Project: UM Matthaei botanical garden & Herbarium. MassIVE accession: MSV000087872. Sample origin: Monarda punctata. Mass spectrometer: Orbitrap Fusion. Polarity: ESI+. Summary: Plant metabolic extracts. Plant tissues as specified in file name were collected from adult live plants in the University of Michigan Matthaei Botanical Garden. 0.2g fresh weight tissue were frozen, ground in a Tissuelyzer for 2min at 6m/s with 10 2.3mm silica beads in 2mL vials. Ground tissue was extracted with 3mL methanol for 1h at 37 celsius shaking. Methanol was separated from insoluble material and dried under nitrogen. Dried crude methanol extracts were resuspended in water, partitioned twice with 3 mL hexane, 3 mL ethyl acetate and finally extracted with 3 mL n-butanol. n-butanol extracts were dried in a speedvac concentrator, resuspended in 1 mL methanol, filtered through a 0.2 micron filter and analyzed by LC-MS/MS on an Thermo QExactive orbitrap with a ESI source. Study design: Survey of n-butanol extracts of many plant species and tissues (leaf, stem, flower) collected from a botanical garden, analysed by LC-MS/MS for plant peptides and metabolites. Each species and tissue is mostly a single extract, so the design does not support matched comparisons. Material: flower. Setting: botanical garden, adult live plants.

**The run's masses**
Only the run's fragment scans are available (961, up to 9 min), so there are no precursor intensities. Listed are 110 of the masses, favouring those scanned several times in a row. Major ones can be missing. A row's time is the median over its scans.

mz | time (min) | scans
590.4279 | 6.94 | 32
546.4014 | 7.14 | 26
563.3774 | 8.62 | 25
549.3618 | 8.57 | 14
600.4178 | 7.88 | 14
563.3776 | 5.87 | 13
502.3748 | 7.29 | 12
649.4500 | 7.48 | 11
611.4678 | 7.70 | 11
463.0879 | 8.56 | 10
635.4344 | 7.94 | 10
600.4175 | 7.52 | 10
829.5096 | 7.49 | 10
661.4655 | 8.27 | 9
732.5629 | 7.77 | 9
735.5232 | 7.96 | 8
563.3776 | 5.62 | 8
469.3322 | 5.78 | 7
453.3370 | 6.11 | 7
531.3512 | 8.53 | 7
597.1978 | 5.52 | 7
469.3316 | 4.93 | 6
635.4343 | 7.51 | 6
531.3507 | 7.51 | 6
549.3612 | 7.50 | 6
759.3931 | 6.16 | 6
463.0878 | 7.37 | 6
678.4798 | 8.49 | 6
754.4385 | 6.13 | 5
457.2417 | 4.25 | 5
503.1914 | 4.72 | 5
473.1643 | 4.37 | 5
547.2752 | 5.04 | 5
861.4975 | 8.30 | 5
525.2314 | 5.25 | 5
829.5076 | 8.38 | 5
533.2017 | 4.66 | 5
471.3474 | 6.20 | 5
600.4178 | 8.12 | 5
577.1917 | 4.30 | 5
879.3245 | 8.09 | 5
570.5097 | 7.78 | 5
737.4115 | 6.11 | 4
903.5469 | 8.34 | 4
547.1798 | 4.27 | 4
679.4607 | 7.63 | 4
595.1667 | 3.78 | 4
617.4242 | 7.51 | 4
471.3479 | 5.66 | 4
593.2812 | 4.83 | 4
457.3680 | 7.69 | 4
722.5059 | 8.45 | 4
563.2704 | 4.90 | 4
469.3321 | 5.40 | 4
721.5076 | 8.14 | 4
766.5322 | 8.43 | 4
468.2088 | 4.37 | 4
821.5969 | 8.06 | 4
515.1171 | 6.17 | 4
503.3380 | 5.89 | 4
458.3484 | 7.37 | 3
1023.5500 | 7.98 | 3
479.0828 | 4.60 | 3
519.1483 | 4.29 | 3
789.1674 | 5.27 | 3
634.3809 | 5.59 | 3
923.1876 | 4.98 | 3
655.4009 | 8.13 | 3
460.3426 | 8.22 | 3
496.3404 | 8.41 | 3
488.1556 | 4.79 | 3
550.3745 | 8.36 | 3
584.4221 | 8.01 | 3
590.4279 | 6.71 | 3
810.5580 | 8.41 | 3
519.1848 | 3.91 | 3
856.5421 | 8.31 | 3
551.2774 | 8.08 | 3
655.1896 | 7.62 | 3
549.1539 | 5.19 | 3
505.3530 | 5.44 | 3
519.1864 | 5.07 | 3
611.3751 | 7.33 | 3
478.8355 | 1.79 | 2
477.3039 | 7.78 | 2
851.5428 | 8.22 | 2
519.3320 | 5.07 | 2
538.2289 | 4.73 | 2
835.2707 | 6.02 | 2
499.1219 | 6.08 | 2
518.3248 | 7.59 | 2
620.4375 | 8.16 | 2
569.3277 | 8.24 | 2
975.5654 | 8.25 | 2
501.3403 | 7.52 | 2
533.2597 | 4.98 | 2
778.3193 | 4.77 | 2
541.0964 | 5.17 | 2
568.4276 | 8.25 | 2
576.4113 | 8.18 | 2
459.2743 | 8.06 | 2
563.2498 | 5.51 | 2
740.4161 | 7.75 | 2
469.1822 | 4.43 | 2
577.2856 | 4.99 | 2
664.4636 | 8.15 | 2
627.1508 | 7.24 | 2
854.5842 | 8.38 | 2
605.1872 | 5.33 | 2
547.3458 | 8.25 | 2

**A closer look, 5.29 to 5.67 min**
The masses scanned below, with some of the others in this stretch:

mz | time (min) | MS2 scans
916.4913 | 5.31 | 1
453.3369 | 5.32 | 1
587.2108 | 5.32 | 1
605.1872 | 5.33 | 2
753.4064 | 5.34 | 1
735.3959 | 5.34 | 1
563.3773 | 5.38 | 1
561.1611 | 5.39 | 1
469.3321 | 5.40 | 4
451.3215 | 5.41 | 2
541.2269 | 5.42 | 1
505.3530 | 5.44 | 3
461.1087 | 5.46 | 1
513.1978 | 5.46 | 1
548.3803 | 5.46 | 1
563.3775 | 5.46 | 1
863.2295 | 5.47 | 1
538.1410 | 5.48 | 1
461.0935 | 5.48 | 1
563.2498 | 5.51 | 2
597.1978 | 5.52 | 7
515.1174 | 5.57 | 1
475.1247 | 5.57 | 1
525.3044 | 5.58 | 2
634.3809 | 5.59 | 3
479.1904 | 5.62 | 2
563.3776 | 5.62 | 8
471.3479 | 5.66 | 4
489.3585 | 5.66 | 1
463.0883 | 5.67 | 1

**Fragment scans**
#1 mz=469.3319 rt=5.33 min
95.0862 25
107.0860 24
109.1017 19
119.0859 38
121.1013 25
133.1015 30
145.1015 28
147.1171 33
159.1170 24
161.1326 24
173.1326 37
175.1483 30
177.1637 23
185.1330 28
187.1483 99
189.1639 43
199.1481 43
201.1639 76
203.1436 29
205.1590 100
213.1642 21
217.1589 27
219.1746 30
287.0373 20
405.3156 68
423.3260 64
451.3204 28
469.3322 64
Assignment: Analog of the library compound (C=C(C)C1CCC2(C(=O)O)CCC3(C)C(CCC4C5(C)CCC(=O)C(C)(C)C5C(O)CC43C)C12); mass difference -2.0157, -H2. Ion C30H45O4+, neutral C30H44O4. Probably two fewer hydrogens (one more ring or double bond); the site is not known. The scaffold is a hypothesis.
Fragment ions: 95.0862 C7H11+; 107.0860 C8H11+; 109.1017 C8H13+; 119.0859 C9H11+; 121.1013 C9H13+; 133.1015 C10H13+; 145.1015 C11H13+; 147.1171 C11H15+; 159.1170 C12H15+; 161.1326 C12H17+; 173.1326 C13H17+; 175.1483 C13H19+; 177.1637 C13H21+; 185.1330 C14H17+; 187.1483 C14H19+; 189.1639 C14H21+; 199.1481 C15H19+; 201.1639 C15H21+; 203.1436 C14H19O+; 205.1590 C14H21O+; 213.1642 C16H21+; 217.1589 C15H21O+; 219.1746 C15H23O+; 405.3156 C29H41O+ (loss of CH2O2 + H2O); 451.3204 C30H43O3+ (loss of H2O); 469.3322 precursor

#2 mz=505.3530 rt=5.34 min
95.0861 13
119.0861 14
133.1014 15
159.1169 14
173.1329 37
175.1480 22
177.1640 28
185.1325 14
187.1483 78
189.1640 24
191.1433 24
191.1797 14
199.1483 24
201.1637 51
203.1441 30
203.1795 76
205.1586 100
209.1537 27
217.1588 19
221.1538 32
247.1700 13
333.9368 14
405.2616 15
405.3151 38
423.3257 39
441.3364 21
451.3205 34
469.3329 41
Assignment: The ion is C30H49O6+.
Fragment ions: 95.0861 C7H11+; 119.0861 C9H11+; 133.1014 C10H13+; 159.1169 C12H15+; 173.1329 C13H17+; 175.1480 C13H19+; 177.1640 C13H21+; 185.1325 C14H17+; 187.1483 C14H19+; 189.1640 C14H21+; 191.1433 C13H19O+; 191.1797 C14H23+; 199.1483 C15H19+; 201.1637 C15H21+; 203.1441 C14H19O+; 203.1795 C15H23+; 205.1586 C14H21O+; 209.1537 C13H21O2+; 217.1588 C15H21O+; 221.1538 C14H21O2+; 247.1700 C16H23O2+; 405.3151 C29H41O+; 423.3257 C29H43O2+; 441.3364 C29H45O3+ (loss of CH2O2 + H2O); 451.3205 C30H43O3+ (loss of 3 H2O); 469.3329 C30H45O4+ (loss of 2 H2O)

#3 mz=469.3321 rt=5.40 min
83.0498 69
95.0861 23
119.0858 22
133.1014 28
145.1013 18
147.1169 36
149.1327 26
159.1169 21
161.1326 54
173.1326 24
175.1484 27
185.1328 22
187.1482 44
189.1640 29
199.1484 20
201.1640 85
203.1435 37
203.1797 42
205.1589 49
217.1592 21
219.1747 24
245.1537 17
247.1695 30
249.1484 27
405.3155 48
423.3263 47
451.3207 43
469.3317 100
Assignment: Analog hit: a known compound | C=C(C)C1CCC2(C(=O)O)CCC3(C)C(CCC4C5(C)CCC(=O)C(C)(C)C5C(O)CC43C)C12 | [M+H]+ | delta -2.0157 | -H2. Ion C30H45O4+, neutral C30H44O4. Treat the relationship as a lead only.
Fragment ions: 95.0861 C7H11+; 119.0858 C9H11+; 133.1014 C10H13+; 145.1013 C11H13+; 147.1169 C11H15+; 149.1327 C11H17+; 159.1169 C12H15+; 161.1326 C12H17+; 173.1326 C13H17+; 175.1484 C13H19+; 185.1328 C14H17+; 187.1482 C14H19+; 189.1640 C14H21+; 199.1484 C15H19+; 201.1640 C15H21+; 203.1435 C14H19O+; 203.1797 C15H23+; 205.1589 C14H21O+; 217.1592 C15H21O+; 219.1747 C15H23O+; 405.3155 C29H41O+ (loss of CH2O2 + H2O); 451.3207 C30H43O3+ (loss of H2O); 469.3317 precursor

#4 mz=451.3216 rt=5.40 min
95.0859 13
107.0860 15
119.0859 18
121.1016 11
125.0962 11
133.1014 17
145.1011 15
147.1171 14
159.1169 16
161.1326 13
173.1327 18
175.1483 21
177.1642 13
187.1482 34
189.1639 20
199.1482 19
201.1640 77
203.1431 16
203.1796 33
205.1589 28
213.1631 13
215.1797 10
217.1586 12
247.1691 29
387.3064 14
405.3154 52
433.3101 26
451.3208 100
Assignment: Elutes with scan 3, and together they fit one molecule, C30H44O4, as [M+H]+ there and [M+H-H2O]+ here. So this ion is probably C30H43O3+.
Fragment ions: 95.0859 C7H11+; 107.0860 C8H11+; 119.0859 C9H11+; 121.1016 C9H13+; 125.0962 C8H13O+; 133.1014 C10H13+; 145.1011 C11H13+; 147.1171 C11H15+; 159.1169 C12H15+; 161.1326 C12H17+; 173.1327 C13H17+; 175.1483 C13H19+; 177.1642 C13H21+; 187.1482 C14H19+; 189.1639 C14H21+; 199.1482 C15H19+; 201.1640 C15H21+; 203.1431 C14H19O+; 203.1796 C15H23+; 205.1589 C14H21O+; 213.1631 C16H21+; 215.1797 C16H23+; 217.1586 C15H21O+; 247.1691 C16H23O2+; 387.3064 C29H39+ (loss of CH2O2 + H2O); 405.3154 C29H41O+ (loss of CH2O2); 433.3101 C30H41O2+ (loss of H2O); 451.3208 precursor

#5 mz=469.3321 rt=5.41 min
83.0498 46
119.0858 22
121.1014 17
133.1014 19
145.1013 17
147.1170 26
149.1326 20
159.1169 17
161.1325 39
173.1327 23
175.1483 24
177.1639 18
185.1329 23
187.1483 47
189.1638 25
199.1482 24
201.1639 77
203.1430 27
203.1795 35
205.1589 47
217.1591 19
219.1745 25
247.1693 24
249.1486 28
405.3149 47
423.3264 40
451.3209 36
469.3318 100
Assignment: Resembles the [M+H]+ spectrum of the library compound (C=C(C)C1CCC2(C(=O)O)CCC3(C)C(CCC4C5(C)CCC(=O)C(C)(C)C5C(O)CC43C)C12, m/z 471.3469); the precursor differs by -H2. So [M+H]+ of C30H44O4. Most simply two fewer hydrogens (one more ring or double bond), position undetermined. The link is tentative.
Fragment ions: 119.0858 C9H11+; 121.1014 C9H13+; 133.1014 C10H13+; 145.1013 C11H13+; 147.1170 C11H15+; 149.1326 C11H17+; 159.1169 C12H15+; 161.1325 C12H17+; 173.1327 C13H17+; 175.1483 C13H19+; 177.1639 C13H21+; 185.1329 C14H17+; 187.1483 C14H19+; 189.1638 C14H21+; 199.1482 C15H19+; 201.1639 C15H21+; 203.1430 C14H19O+; 203.1795 C15H23+; 205.1589 C14H21O+; 217.1591 C15H21O+; 219.1745 C15H23O+; 405.3149 C29H41O+ (loss of CH2O2 + H2O); 451.3209 C30H43O3+ (loss of H2O); 469.3318 precursor

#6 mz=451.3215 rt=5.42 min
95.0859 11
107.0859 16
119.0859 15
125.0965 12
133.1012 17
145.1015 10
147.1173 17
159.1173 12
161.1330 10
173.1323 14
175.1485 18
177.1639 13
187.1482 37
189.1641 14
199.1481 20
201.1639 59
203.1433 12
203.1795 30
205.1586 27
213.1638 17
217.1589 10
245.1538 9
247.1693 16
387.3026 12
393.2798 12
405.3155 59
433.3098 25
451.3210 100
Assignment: Comes out with scan 3, and together they fit one molecule, C30H44O4, as [M+H]+ there and [M+H-H2O]+ here. Going by this scan only: Tentative: Dysolenticin B (C30H42O3, [M+H]+), CC(C)=CC1C=C(C2CCC3(C)C4=CCC5C(C)(C)C(=O)CCC5(C)C4CCC23C)C(=O)O1, or a close isomer.
Fragment ions: 107.0859 C8H11+; 119.0859 C9H11+; 133.1012 C10H13+; 145.1015 C11H13+; 147.1173 C11H15+; 159.1173 C12H15+; 161.1330 C12H17+; 173.1323 C13H17+; 175.1485 C13H19+; 177.1639 C13H21+; 187.1482 C14H19+; 189.1641 C14H21+; 199.1481 C15H19+; 201.1639 C15H21+; 203.1795 C15H23+; 213.1638 C16H21+; 217.1589 C15H21O+; 405.3155 C29H41O+ (loss of CH2O2); 433.3098 C30H41O2+ (loss of H2O); 451.3210 precursor

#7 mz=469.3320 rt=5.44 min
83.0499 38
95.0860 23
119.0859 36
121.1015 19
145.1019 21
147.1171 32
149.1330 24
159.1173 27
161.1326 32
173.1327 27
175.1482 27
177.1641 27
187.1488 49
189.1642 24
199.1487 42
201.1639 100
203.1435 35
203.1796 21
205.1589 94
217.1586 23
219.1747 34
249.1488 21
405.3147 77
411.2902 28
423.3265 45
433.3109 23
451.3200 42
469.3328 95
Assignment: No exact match. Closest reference: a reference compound, C=C(C)C1CCC2(C(=O)O)CCC3(C)C(CCC4C5(C)CCC(=O)C(C)(C)C5C(O)CC43C)C12 ([M+H]+ 471.3469), shifted by -2.0157 (-H2). Likely C30H44O4, observed as [M+H]+. The formula is firmer than the structure.
Fragment ions: 95.0860 C7H11+; 119.0859 C9H11+; 121.1015 C9H13+; 145.1019 C11H13+; 147.1171 C11H15+; 149.1330 C11H17+; 159.1173 C12H15+; 161.1326 C12H17+; 173.1327 C13H17+; 175.1482 C13H19+; 177.1641 C13H21+; 187.1488 C14H19+; 189.1642 C14H21+; 199.1487 C15H19+; 201.1639 C15H21+; 203.1435 C14H19O+; 203.1796 C15H23+; 205.1589 C14H21O+; 217.1586 C15H21O+; 219.1747 C15H23O+; 405.3147 C29H41O+ (loss of CH2O2 + H2O); 433.3109 C30H41O2+ (loss of 2 H2O); 451.3200 C30H43O3+ (loss of H2O); 469.3328 precursor

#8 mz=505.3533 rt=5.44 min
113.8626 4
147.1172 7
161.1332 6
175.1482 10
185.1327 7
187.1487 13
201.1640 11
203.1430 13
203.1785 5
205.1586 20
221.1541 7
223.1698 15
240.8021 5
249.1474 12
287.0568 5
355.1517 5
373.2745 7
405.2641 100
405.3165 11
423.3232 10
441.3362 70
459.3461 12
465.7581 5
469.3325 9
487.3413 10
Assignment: Ion C30H49O6+, likely [M+H]+ of C30H48O6; structure open.
Fragment ions: 147.1172 C11H15+; 161.1332 C12H17+; 175.1482 C13H19+; 185.1327 C14H17+; 187.1487 C14H19+; 201.1640 C15H21+; 203.1430 C14H19O+; 205.1586 C14H21O+; 221.1541 C14H21O2+; 223.1698 C14H23O2+; 373.2745 C24H37O3+; 405.2641 C24H37O5+; 405.3165 C29H41O+; 441.3362 C29H45O3+ (loss of CH2O2 + H2O); 459.3461 C29H47O4+ (loss of CH2O2); 469.3325 C30H45O4+ (loss of 2 H2O); 487.3413 C30H47O5+ (loss of H2O)

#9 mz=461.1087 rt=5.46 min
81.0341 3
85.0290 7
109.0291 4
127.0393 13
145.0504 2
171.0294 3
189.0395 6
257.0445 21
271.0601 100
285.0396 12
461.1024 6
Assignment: Best ion formula, uncertain: C22H21O11+. Class: Flavonoids.
Fragment ions: 85.0290 C4H5O2+; 109.0291 C6H5O2+; 127.0393 C6H7O3+; 189.0395 C7H9O6+; 257.0445 C14H9O5+; 271.0601 C15H11O5+; 285.0396 C15H9O6+

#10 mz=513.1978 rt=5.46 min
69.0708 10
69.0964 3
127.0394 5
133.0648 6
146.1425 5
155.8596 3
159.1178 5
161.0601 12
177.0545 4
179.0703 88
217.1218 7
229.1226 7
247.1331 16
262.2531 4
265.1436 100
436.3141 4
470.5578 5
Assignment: Best ion formula, uncertain: C24H33O12+.
Fragment ions: 69.0708 C5H9+; 127.0394 C6H7O3+; 133.0648 C9H9O+; 159.1178 C12H15+; 161.0601 C10H9O2+; 177.0545 C10H9O3+; 179.0703 C10H11O3+; 217.1218 C14H17O2+; 229.1226 C15H17O2+; 247.1331 C15H19O3+; 265.1436 C15H21O4+

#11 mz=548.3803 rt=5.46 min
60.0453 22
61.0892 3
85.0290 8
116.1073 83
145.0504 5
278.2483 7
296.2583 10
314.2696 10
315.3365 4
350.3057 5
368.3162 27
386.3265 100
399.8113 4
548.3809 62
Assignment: Best ion formula, uncertain: C28H54NO9+.
Fragment ions: 60.0453 C2H6NO+; 85.0290 C4H5O2+; 116.1073 C6H14NO+; 145.0504 C6H9O4+; 278.2483 C18H32NO+; 296.2583 C18H34NO2+; 314.2696 C18H36NO3+; 350.3057 C22H40NO2+; 368.3162 C22H42NO3+; 386.3265 C22H44NO4+; 548.3809 precursor

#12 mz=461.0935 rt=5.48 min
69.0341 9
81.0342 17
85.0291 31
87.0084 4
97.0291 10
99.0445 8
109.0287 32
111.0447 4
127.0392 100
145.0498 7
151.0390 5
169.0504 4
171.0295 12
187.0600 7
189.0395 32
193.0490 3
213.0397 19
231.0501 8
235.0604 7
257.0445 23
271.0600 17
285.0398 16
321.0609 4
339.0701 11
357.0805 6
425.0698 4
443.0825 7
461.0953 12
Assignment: Best ion formula, uncertain: C18H21O14+.
Fragment ions: 69.0341 C4H5O+; 81.0342 C5H5O+; 85.0291 C4H5O2+; 97.0291 C5H5O2+; 99.0445 C5H7O2+; 109.0287 C6H5O2+; 127.0392 C6H7O3+; 145.0498 C6H9O4+; 151.0390 C8H7O3+; 169.0504 C8H9O4+; 171.0295 C7H7O5+; 187.0600 C8H11O5+; 189.0395 C7H9O6+; 213.0397 C9H9O6+; 231.0501 C9H11O7+; 235.0604 C12H11O5+; 271.0600 C15H11O5+; 285.0398 C15H9O6+; 321.0609 C15H13O8+; 339.0701 C15H15O9+; 357.0805 C15H17O10+; 443.0825 C18H19O13+ (loss of H2O); 461.0953 precursor

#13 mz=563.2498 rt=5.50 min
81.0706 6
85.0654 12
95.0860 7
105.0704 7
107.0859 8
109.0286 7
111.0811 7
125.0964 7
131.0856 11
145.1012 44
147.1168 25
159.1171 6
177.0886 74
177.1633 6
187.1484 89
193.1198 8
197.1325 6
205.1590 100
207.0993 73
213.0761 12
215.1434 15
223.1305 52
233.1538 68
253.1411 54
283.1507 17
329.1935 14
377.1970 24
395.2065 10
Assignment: The ion is C29H39O11+.
Fragment ions: 81.0706 C6H9+; 85.0654 C5H9O+; 95.0860 C7H11+; 105.0704 C8H9+; 107.0859 C8H11+; 109.0286 C6H5O2+; 111.0811 C7H11O+; 125.0964 C8H13O+; 131.0856 C10H11+; 145.1012 C11H13+; 147.1168 C11H15+; 159.1171 C12H15+; 177.1633 C13H21+; 187.1484 C14H19+; 197.1325 C15H17+; 205.1590 C14H21O+; 213.0761 C10H13O5+; 215.1434 C15H19O+; 233.1538 C15H21O2+; 377.1970 C21H29O6+; 395.2065 C21H31O7+

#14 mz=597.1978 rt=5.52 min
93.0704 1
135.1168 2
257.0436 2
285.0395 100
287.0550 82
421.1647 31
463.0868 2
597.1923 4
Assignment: Mass differences fit C6H8O6 to 421.1647. Tentative formulas, best first: C31H33O12+ 0.55. Top candidate: [M+H]+ of C31H32O12. If C31H33O12+: fragments: 421.1647 C25H25O6+, 287.0550 C15H11O6+, 285.0395 C15H9O6+.

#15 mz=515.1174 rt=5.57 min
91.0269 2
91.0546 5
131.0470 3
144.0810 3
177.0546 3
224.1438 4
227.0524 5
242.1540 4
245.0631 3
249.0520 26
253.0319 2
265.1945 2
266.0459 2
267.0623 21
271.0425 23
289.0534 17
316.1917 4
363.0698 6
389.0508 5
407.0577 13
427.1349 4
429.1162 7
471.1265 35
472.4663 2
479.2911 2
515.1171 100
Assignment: Ion C23H24NaO12+, likely [M+Na]+ of C23H24O12; structure open.
Candidates for C23H24O12 [M+Na]+, with the chance of each: 0.16 O=C(O)CC(=O)OCC1OC(Oc2cccc(O)c2C(=O)OCc2ccccc2)C(O)C(O)C1O (in silico); 0.84 other
Fragment ions: 91.0546 C7H7+; 131.0470 C7H8NaO+; 177.0546 C10H9O3+; 227.0524 C8H12NaO6+; 245.0631 C8H14NaO7+; 249.0520 C14H10NaO3+; 253.0319 C9H10NaO7+; 267.0623 C14H12NaO4+; 271.0425 C9H12NaO8+; 289.0534 C9H14NaO9+; 389.0508 C18H13O10+; 407.0577 C16H16NaO11+; 427.1349 C21H24NaO8+ (loss of C2O4); 429.1162 C20H22NaO9+ (loss of C3H2O3); 471.1265 C22H24NaO10+ (loss of CO2); 515.1171 precursor

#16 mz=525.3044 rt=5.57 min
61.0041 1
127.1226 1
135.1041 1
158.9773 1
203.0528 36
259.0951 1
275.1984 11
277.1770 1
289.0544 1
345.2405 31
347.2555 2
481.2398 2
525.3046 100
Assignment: Ion C26H46NaO9+, likely [M+Na]+ of C26H46O9; structure open. Class: Prenol lipids.
Fragment ions: 203.0528 C6H12NaO6+; 275.1984 C16H28NaO2+; 345.2405 C20H34NaO3+; 347.2555 C20H36NaO3+; 481.2398 C23H38NaO9+ (loss of C3H8); 525.3046 precursor

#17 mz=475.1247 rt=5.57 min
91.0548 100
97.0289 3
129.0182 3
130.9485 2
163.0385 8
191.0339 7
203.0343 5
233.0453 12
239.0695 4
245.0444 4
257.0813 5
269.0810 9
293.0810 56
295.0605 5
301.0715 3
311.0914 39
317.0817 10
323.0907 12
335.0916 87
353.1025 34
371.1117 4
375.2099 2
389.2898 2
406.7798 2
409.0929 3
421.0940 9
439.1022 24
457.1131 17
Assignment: Best ion formula, uncertain: C23H23O11+.
Fragment ions: 91.0548 C7H7+; 163.0385 C9H7O3+; 191.0339 C10H7O4+; 203.0343 C11H7O4+; 233.0453 C12H9O5+; 245.0444 C13H9O5+; 257.0813 C15H13O4+; 269.0810 C16H13O4+; 293.0810 C18H13O4+; 295.0605 C17H11O5+; 311.0914 C18H15O5+; 317.0817 C20H13O4+; 323.0907 C19H15O5+; 335.0916 C20H15O5+; 353.1025 C20H17O6+; 371.1117 C20H19O7+; 421.0940 C23H17O8+ (loss of 3 H2O); 439.1022 C23H19O9+ (loss of 2 H2O); 457.1131 C23H21O10+ (loss of H2O)

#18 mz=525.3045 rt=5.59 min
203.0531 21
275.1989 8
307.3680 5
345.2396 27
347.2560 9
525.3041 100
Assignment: Ion C26H46NaO9+, likely [M+Na]+ of C26H46O9; structure open. Class: Prenol lipids.
Fragment ions: 203.0531 C6H12NaO6+; 275.1989 C16H28NaO2+; 345.2396 C20H34NaO3+; 347.2560 C20H36NaO3+; 525.3041 precursor

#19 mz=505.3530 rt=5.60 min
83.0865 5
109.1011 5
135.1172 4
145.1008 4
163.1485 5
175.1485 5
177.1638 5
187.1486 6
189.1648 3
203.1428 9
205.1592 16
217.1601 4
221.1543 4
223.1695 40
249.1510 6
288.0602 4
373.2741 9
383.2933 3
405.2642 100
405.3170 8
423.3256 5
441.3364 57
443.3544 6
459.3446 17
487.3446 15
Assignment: The ion is C30H49O6+.
Fragment ions: 83.0865 C6H11+; 109.1011 C8H13+; 163.1485 C12H19+; 175.1485 C13H19+; 177.1638 C13H21+; 187.1486 C14H19+; 203.1428 C14H19O+; 205.1592 C14H21O+; 223.1695 C14H23O2+; 373.2741 C24H37O3+; 405.2642 C24H37O5+; 405.3170 C29H41O+; 423.3256 C29H43O2+; 441.3364 C29H45O3+ (loss of CH2O2 + H2O); 443.3544 C29H47O3+ (loss of CH2O3); 487.3446 C30H47O5+ (loss of H2O)

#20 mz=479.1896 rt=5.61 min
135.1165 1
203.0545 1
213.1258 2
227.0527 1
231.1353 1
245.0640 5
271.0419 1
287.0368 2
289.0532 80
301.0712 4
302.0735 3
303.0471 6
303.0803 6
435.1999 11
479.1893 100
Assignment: Ion C22H32NaO10+, likely [M+Na]+ of C22H32O10; structure open.
Candidates for C22H32O10 [M+Na]+, with the chance of each: 0.11 CC1=CC(=O)CC(C)(C)C1C=CC(C)OC1OC(COC(=O)CC(=O)O)C(O)C(O)C1O (in silico); 0.03 CC(=O)C=CC1C(C)=CC(OC2OC(COC(=O)CC(=O)O)C(O)C(O)C2O)CC1(C)C (in silico); 0.86 other
Fragment ions: 245.0640 C8H14NaO7+; 289.0532 C9H14NaO9+; 303.0471 C13H12NaO7+; 435.1999 C21H32NaO8+ (loss of CO2); 479.1893 precursor

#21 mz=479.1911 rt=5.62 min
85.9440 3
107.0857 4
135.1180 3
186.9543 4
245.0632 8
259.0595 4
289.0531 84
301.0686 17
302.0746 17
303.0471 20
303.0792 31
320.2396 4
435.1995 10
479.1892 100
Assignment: Ion C22H32NaO10+, likely [M+Na]+ of C22H32O10; structure open.
Candidates for C22H32O10 [M+Na]+, with the chance of each: 0.11 CC1=CC(=O)CC(C)(C)C1C=CC(C)OC1OC(COC(=O)CC(=O)O)C(O)C(O)C1O (in silico); 0.03 CC(=O)C=CC1C(C)=CC(OC2OC(COC(=O)CC(=O)O)C(O)C(O)C2O)CC1(C)C (in silico); 0.86 other
Fragment ions: 107.0857 C8H11+; 135.1180 C10H15+; 245.0632 C8H14NaO7+; 259.0595 C14H11O5+; 289.0531 C9H14NaO9+; 301.0686 C14H14NaO6+; 303.0471 C13H12NaO7+; 435.1995 C21H32NaO8+ (loss of CO2); 479.1892 precursor

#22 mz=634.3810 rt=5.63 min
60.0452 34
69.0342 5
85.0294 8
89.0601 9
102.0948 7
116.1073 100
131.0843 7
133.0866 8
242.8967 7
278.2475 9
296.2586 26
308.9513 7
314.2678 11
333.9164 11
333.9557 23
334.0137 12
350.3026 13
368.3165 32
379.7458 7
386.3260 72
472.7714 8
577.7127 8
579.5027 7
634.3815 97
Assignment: Fragments with one fitting formula: 133.0866 C6H13O3+, 116.1073 C6H14NO+, 89.0601 C4H9O2+, 69.0342 C4H5O+, 60.0452 C2H6NO+.

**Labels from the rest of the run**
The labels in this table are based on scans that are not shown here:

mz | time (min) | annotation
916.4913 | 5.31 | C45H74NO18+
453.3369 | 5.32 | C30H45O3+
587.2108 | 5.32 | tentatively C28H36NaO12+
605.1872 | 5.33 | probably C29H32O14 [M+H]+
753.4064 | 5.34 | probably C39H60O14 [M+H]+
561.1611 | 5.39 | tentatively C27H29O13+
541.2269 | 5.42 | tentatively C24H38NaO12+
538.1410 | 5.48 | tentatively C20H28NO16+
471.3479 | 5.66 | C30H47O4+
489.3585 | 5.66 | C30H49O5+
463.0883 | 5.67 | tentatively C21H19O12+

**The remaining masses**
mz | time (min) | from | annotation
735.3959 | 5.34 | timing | probably [M+H-H2O]+ of the molecule that gives 753.4064 (C39H60O14)
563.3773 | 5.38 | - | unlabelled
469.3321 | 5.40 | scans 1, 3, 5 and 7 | probably C30H44O4 [M+H]+
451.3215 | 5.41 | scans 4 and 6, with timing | tentatively Dysolenticin B or an isomer, C30H42O3 [M+H]+, though it may just be [M+H-H2O]+ of the molecule that gives 469.3321 (C30H44O4)
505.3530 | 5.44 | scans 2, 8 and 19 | probably C30H48O6 [M+H]+
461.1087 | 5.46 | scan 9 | tentatively C22H21O11+
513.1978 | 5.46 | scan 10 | tentatively C24H33O12+
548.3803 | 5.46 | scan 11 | tentatively C28H54NO9+
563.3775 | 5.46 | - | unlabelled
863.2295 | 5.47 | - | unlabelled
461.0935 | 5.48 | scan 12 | tentatively C18H21O14+
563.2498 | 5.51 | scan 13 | C29H39O11+
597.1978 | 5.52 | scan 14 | unlabelled
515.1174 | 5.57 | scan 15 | probably C23H24O12 [M+Na]+
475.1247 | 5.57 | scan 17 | tentatively C23H23O11+
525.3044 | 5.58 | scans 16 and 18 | probably C26H46O9 [M+Na]+
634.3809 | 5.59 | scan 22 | unlabelled
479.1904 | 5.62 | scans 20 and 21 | probably C22H32O10 [M+Na]+
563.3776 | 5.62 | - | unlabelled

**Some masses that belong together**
- At 5.34 min, 2 masses probably come from one molecule, C39H60O14: 753.4064 [M+H]+ and 735.3959 [M+H-H2O]+.